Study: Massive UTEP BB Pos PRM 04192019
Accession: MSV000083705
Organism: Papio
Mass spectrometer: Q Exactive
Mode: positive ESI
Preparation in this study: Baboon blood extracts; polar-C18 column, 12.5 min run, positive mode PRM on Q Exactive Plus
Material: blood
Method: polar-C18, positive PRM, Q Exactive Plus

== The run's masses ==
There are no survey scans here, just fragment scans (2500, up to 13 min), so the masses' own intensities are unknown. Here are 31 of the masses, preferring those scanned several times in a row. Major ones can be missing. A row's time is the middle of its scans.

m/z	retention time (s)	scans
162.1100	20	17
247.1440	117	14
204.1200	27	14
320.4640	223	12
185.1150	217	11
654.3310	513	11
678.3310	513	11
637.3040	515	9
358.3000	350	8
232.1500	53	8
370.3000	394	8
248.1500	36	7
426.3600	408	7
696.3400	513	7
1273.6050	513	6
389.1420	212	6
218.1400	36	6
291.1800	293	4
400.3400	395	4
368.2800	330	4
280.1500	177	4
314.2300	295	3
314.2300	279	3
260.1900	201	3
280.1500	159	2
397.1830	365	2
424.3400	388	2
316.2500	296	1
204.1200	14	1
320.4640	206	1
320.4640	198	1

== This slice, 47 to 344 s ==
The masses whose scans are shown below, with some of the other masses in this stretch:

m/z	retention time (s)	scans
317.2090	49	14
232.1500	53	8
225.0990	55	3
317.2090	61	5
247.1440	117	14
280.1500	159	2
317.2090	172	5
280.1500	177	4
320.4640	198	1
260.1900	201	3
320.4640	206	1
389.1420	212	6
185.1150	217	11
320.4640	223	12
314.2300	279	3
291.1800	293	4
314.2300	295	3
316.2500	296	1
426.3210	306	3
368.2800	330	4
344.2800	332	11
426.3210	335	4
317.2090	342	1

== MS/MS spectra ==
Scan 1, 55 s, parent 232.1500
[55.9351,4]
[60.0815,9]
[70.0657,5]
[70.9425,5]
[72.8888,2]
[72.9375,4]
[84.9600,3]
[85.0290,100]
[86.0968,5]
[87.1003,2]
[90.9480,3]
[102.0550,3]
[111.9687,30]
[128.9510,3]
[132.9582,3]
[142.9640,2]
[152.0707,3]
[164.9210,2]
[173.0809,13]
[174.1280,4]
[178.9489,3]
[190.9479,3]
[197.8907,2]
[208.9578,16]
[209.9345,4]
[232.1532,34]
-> By mass alone: 60.0815 C3H10N+.

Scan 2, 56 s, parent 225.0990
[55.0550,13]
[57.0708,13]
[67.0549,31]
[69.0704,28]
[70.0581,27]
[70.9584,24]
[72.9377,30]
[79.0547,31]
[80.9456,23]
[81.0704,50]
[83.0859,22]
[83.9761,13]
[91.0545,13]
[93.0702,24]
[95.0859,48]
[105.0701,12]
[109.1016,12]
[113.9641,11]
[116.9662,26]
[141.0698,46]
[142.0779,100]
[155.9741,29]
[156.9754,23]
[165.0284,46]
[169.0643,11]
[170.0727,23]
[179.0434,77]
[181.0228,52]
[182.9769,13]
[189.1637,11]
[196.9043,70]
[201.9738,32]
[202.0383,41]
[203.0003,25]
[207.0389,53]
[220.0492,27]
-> By mass alone: 109.1016 C8H13+, 105.0701 C8H9+, 95.0859 C7H11+, 93.0702 C7H9+, 91.0545 C7H7+, 83.0859 C6H11+, 81.0704 C6H9+, 79.0547 C6H7+, 69.0704 C5H9+, 67.0549 C5H7+, 57.0708 C4H9+, 55.0550 C4H7+.

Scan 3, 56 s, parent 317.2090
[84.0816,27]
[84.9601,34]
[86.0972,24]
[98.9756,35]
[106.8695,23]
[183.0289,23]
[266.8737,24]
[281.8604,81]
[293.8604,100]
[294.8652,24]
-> Tentative composition C15H29N2O5+. This scan alone may not settle the call.

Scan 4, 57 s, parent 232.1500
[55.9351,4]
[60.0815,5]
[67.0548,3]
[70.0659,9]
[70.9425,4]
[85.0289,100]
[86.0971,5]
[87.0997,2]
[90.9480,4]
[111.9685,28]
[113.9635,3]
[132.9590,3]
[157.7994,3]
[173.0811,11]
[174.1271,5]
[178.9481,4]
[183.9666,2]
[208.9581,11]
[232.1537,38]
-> By mass alone: 70.0659 C4H8N+, 60.0815 C3H10N+.

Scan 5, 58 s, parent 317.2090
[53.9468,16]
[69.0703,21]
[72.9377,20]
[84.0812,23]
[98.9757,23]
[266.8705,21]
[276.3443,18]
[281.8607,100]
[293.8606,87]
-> Tentative composition C15H29N2O5+. This scan alone may not settle the call.

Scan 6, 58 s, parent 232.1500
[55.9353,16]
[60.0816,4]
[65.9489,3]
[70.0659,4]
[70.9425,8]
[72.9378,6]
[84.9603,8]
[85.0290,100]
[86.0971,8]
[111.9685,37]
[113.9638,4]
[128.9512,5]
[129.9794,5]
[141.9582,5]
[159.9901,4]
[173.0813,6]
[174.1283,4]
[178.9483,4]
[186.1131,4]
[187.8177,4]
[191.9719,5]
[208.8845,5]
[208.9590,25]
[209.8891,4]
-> By mass alone: 86.0971 C5H12N+.

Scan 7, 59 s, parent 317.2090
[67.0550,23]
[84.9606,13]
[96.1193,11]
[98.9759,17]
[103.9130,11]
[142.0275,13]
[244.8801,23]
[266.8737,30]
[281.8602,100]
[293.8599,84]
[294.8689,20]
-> Tentative composition C15H29N2O5+. This scan alone may not settle the call.

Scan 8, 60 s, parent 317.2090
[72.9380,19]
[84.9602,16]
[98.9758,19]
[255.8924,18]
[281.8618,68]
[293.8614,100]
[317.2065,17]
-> Tentative composition C15H29N2O5+. This scan alone may not settle the call.

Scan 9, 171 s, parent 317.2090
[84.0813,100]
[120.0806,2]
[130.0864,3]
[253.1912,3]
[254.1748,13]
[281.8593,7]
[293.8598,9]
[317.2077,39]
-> Ion C15H29N2O5+, likely [M+H]+ of C15H28N2O5; structure open. (p = 0.97). Likely class: Carboxylic acids and derivatives.
Peak formulas, by exact mass: 317.2077 precursor; 254.1748 C14H24NO3+ (CH5NO2 lost); 84.0813 C5H10N+
Structure candidates for C15H28N2O5 [M+H]+, most likely first: 0.34 9-[[(5S)-5-amino-5-carboxypentyl]amino]-9-oxononanoic acid, NC(CCCCNC(=O)CCCCCCCC(=O)O)C(=O)O; 0.13 9-[[(1S)-5-amino-1-carboxypentyl]amino]-9-oxononanoic acid, NCCCCC(NC(=O)CCCCCCCC(=O)O)C(=O)O (in silico); 0.53 not listed

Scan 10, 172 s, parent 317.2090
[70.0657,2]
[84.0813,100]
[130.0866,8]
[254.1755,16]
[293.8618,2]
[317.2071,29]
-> Ion C15H29N2O5+, likely [M+H]+ of C15H28N2O5; structure open. (p = 1.00).
Peak formulas, by exact mass: 317.2071 precursor; 254.1755 C14H24NO3+ (CH5NO2 lost); 130.0866 C6H12NO2+ (C9H17NO3 lost); 84.0813 C5H10N+
Structure candidates for C15H28N2O5 [M+H]+, most likely first: 0.34 9-[[(5S)-5-amino-5-carboxypentyl]amino]-9-oxononanoic acid, NC(CCCCNC(=O)CCCCCCCC(=O)O)C(=O)O; 0.13 9-[[(1S)-5-amino-1-carboxypentyl]amino]-9-oxononanoic acid, NCCCCC(NC(=O)CCCCCCCC(=O)O)C(=O)O (in silico); 0.53 not listed

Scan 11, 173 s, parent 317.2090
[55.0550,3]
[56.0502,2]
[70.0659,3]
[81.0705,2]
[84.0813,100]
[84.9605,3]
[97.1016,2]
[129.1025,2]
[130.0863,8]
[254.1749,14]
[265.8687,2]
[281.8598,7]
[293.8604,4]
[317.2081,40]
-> Ion C15H29N2O5+, likely [M+H]+ of C15H28N2O5; structure open. (p = 0.97). Likely class: Carboxylic acids and derivatives.
Peak formulas, by exact mass: 317.2081 precursor; 254.1749 C14H24NO3+ (CH5NO2 lost); 130.0863 C6H12NO2+ (C9H17NO3 lost); 84.0813 C5H10N+
Structure candidates for C15H28N2O5 [M+H]+, most likely first: 0.34 9-[[(5S)-5-amino-5-carboxypentyl]amino]-9-oxononanoic acid, NC(CCCCNC(=O)CCCCCCCC(=O)O)C(=O)O; 0.13 9-[[(1S)-5-amino-1-carboxypentyl]amino]-9-oxononanoic acid, NCCCCC(NC(=O)CCCCCCCC(=O)O)C(=O)O (in silico); 0.53 not listed

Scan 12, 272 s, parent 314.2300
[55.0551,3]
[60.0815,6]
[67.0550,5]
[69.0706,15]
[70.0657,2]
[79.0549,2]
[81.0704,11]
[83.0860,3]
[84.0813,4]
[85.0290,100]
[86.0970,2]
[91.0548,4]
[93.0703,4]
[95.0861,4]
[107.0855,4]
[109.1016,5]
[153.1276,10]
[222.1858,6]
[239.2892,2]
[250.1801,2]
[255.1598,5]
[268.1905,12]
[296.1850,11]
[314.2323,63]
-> The ion is C17H32NO4+. (p = 1.00). Likely class: Fatty Acyls.
Peak formulas, by exact mass: 314.2323 precursor; 268.1905 C15H26NO3+ (C2H6O lost); 255.1598 C14H23O4+ (C3H9N lost); 222.1858 C14H24NO+ (C3H8O3 lost); 153.1276 C10H17O+ (C7H15NO3 lost); 109.1016 C8H13+; 93.0703 C7H9+; 91.0548 C7H7+; 85.0290 C4H5O2+; 81.0704 C6H9+; 69.0706 C5H9+; 67.0550 C5H7+; 60.0815 C3H10N+

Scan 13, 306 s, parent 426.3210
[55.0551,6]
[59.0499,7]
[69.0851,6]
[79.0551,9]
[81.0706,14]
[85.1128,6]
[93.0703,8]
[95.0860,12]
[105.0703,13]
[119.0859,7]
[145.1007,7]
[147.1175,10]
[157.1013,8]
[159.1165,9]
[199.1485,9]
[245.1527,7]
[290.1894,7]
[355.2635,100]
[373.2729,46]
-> C24H40O5, [M+NH4]+: cholic acid or an isomer (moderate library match). CC(CCC(=O)O)C1CCC2C3C(O)CC4CC(O)CCC4(C)C3CC(O)C12C.
Peak formulas, by exact mass: 373.2729 C24H37O3+ (2 H2O + NH3 lost); 355.2635 C24H35O2+; 199.1485 C15H19+; 159.1165 C12H15+; 157.1013 C12H13+; 147.1175 C11H15+; 145.1007 C11H13+; 119.0859 C9H11+; 105.0703 C8H9+; 95.0860 C7H11+; 93.0703 C7H9+; 81.0706 C6H9+; 79.0551 C6H7+; 55.0551 C4H7+

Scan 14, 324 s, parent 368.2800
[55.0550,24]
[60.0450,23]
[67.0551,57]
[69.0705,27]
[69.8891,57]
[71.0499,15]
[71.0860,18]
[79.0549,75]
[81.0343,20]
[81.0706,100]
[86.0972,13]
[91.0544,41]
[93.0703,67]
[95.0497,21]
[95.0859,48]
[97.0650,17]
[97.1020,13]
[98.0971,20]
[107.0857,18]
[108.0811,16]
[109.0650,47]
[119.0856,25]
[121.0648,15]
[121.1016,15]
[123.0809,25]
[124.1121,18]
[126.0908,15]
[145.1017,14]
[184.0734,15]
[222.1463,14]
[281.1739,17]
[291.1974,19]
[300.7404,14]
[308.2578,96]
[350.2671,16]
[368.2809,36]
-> The ion is C21H38NO4+. (p = 0.98).
Peak formulas, by exact mass: 368.2809 precursor; 350.2671 C21H36NO3+ (H2O lost); 308.2578 C19H34NO2+ (C2H4O2 lost); 291.1974 C18H27O3+; 281.1739 C16H25O4+ (C5H13N lost); 145.1017 C11H13+; 126.0908 C7H12NO+; 124.1121 C8H14N+; 123.0809 C8H11O+; 121.1016 C9H13+; 121.0648 C8H9O+; 119.0856 C9H11+; 109.0650 C7H9O+; 108.0811 C7H10N+; 107.0857 C8H11+; 98.0971 C6H12N+; 97.1020 C7H13+; 97.0650 C6H9O+; 95.0859 C7H11+; 95.0497 C6H7O+; 93.0703 C7H9+; 91.0544 C7H7+; 86.0972 C5H12N+; 81.0706 C6H9+; 81.0343 C5H5O+; 79.0549 C6H7+; 71.0860 C5H11+; 71.0499 C4H7O+; 69.0705 C5H9+; 67.0551 C5H7+; 60.0450 C2H6NO+; 55.0550 C4H7+

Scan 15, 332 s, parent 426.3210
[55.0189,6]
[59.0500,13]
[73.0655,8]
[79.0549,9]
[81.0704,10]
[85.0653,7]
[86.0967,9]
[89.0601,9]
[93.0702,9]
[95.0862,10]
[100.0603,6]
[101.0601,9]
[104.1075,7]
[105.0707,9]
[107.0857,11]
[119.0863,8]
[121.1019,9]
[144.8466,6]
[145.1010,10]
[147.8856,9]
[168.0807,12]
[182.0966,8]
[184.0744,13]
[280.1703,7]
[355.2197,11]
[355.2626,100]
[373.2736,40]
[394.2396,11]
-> cholic acid, CC(CCC(=O)O)C1CCC2C3C(O)CC4CC(O)CCC4(C)C3CC(O)C12C or a close isomer (C24H40O5, [M+NH4]+). (p = 0.93). Likely class: Steroids and steroid derivatives.
Peak formulas, by exact mass: 373.2736 C24H37O3+ (2 H2O + NH3 lost); 355.2626 C24H35O2+; 182.0966 C13H12N+; 168.0807 C12H10N+; 145.1010 C11H13+; 121.1019 C9H13+; 119.0863 C9H11+; 107.0857 C8H11+; 105.0707 C8H9+; 101.0601 C5H9O2+; 95.0862 C7H11+; 93.0702 C7H9+; 85.0653 C5H9O+; 81.0704 C6H9+; 79.0549 C6H7+; 73.0655 C4H9O+; 59.0500 C3H7O+; 55.0189 C3H3O+
Structure candidates for C24H40O5 [M+NH4]+, most likely first: 0.44 cholic acid, CC(CCC(=O)O)C1CCC2C3C(O)CC4CC(O)CCC4(C)C3CC(O)C12C; 0.07 1,3,12-Trihydroxycholan-24-oic acid, CC(CCC(=O)O)C1CCC2C3CCC4CC(O)CC(O)C4(C)C3CC(O)C12C; 0.06 CC(CCC(=O)O)C1CC(O)C2C3CCC4CC(O)CCC4(C)C3C(O)CC12C; 0.05 avicholic acid, CC(CCC(=O)O)C1C(O)CC2C3C(O)CC4CC(O)CCC4(C)C3CCC21C; 0.04 CC(CCC(=O)O)C1CCC2C3C(O)CC4CC(O)CCC4(C)C3C(O)CC12C; 0.34 not listed

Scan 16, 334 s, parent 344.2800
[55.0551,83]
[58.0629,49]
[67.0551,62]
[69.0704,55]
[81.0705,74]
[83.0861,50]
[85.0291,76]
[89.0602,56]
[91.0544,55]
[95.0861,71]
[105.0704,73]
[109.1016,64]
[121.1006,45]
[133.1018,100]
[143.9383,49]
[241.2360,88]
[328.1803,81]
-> The ion is C19H38NO4+. (p = 1.00).
Peak formulas, by exact mass: 133.1018 C10H13+; 121.1006 C9H13+; 109.1016 C8H13+; 105.0704 C8H9+; 95.0861 C7H11+; 91.0544 C7H7+; 85.0291 C4H5O2+; 83.0861 C6H11+; 81.0705 C6H9+; 69.0704 C5H9+; 67.0551 C5H7+; 55.0551 C4H7+

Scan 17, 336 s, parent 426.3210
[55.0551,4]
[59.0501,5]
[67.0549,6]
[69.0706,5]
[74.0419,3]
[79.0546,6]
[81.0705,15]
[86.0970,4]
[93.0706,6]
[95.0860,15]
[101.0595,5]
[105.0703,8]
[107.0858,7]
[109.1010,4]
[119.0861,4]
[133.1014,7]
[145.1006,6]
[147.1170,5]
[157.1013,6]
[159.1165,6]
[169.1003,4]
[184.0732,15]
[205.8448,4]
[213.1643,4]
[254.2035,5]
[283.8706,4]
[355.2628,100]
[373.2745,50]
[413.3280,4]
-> [M+NH4]+ of C24H40O5. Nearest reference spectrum cholic acid, OC1CCC2(C)C(C1)CC(O)C1C2CC(O)C2(C)C(C(C)CCC(=O)O)CCC12; the fit is partial, so an isomer is as likely.
Peak formulas, by exact mass: 373.2745 C24H37O3+ (2 H2O + NH3 lost); 355.2628 C24H35O2+; 213.1643 C16H21+; 169.1003 C13H13+; 159.1165 C12H15+; 157.1013 C12H13+; 147.1170 C11H15+; 145.1006 C11H13+; 133.1014 C10H13+; 119.0861 C9H11+; 109.1010 C8H13+; 107.0858 C8H11+; 105.0703 C8H9+; 101.0595 C5H9O2+; 95.0860 C7H11+; 93.0706 C7H9+; 81.0705 C6H9+; 79.0546 C6H7+; 67.0549 C5H7+; 55.0551 C4H7+

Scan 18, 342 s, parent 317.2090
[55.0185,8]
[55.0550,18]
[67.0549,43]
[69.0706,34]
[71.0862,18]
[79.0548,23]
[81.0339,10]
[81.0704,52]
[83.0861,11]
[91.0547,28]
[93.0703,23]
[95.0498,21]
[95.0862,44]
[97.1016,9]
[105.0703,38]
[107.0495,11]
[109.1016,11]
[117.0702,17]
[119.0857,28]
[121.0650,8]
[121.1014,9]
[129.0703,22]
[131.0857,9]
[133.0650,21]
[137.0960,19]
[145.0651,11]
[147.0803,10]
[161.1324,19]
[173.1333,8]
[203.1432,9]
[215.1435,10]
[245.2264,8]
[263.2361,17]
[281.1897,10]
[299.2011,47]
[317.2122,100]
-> Tentative composition C20H29O3+. (p = 0.87).
Peak formulas, by exact mass: 317.2122 precursor; 299.2011 C20H27O2+ (H2O lost); 281.1897 C20H25O+ (2 H2O lost); 245.2264 C18H29+ (C2O3 lost); 215.1435 C15H19O+ (C5H10O2 lost); 203.1432 C14H19O+ (C6H10O2 lost); 173.1333 C13H17+ (C7H12O3 lost); 161.1324 C12H17+ (C8H12O3 lost); 147.0803 C10H11O+ (C10H18O2 lost); 145.0651 C10H9O+ (C10H20O2 lost); 137.0960 C9H13O+ (C11H16O2 lost); 133.0650 C9H9O+ (C11H20O2 lost); 131.0857 C10H11+ (C10H18O3 lost); 129.0703 C10H9+ (C10H20O3 lost); 121.1014 C9H13+ (C11H16O3 lost); 121.0650 C8H9O+ (C12H20O2 lost); 119.0857 C9H11+ (C11H18O3 lost); 117.0702 C9H9+; 109.1016 C8H13+; 107.0495 C7H7O+; 105.0703 C8H9+; 97.1016 C7H13+; 95.0862 C7H11+; 95.0498 C6H7O+; 93.0703 C7H9+; 91.0547 C7H7+; 83.0861 C6H11+; 81.0704 C6H9+; 81.0339 C5H5O+; 79.0548 C6H7+; 71.0862 C5H11+; 69.0706 C5H9+; 67.0549 C5H7+; 55.0550 C4H7+; 55.0185 C3H3O+

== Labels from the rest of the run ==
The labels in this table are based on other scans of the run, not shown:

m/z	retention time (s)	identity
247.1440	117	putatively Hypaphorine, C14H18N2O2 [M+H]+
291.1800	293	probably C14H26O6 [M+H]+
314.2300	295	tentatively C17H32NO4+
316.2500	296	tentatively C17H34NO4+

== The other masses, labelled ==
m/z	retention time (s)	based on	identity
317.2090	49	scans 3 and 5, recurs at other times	tentatively C15H29N2O5+ (perhaps background, or a peak's tail)
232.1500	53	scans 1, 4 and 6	unlabelled
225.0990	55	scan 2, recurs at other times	unlabelled (perhaps background, or a peak's tail)
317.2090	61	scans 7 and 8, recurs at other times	tentatively C15H29N2O5+ (perhaps background, or a peak's tail)
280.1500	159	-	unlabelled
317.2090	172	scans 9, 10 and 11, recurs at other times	probably C15H28N2O5 [M+H]+ (perhaps background, or a peak's tail)
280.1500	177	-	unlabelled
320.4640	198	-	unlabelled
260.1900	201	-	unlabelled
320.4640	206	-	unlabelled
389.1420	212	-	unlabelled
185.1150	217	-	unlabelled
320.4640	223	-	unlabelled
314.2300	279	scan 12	C17H32NO4+
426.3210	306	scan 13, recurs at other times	tentatively cholic acid or an isomer, C24H40O5 [M+NH4]+ (perhaps background, or a peak's tail)
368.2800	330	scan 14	C21H38NO4+
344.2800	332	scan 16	C19H38NO4+
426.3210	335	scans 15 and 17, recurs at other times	cholic acid or an isomer, C24H40O5 [M+NH4]+ (perhaps background, or a peak's tail)
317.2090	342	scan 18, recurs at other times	tentatively C20H29O3+ (perhaps background, or a peak's tail)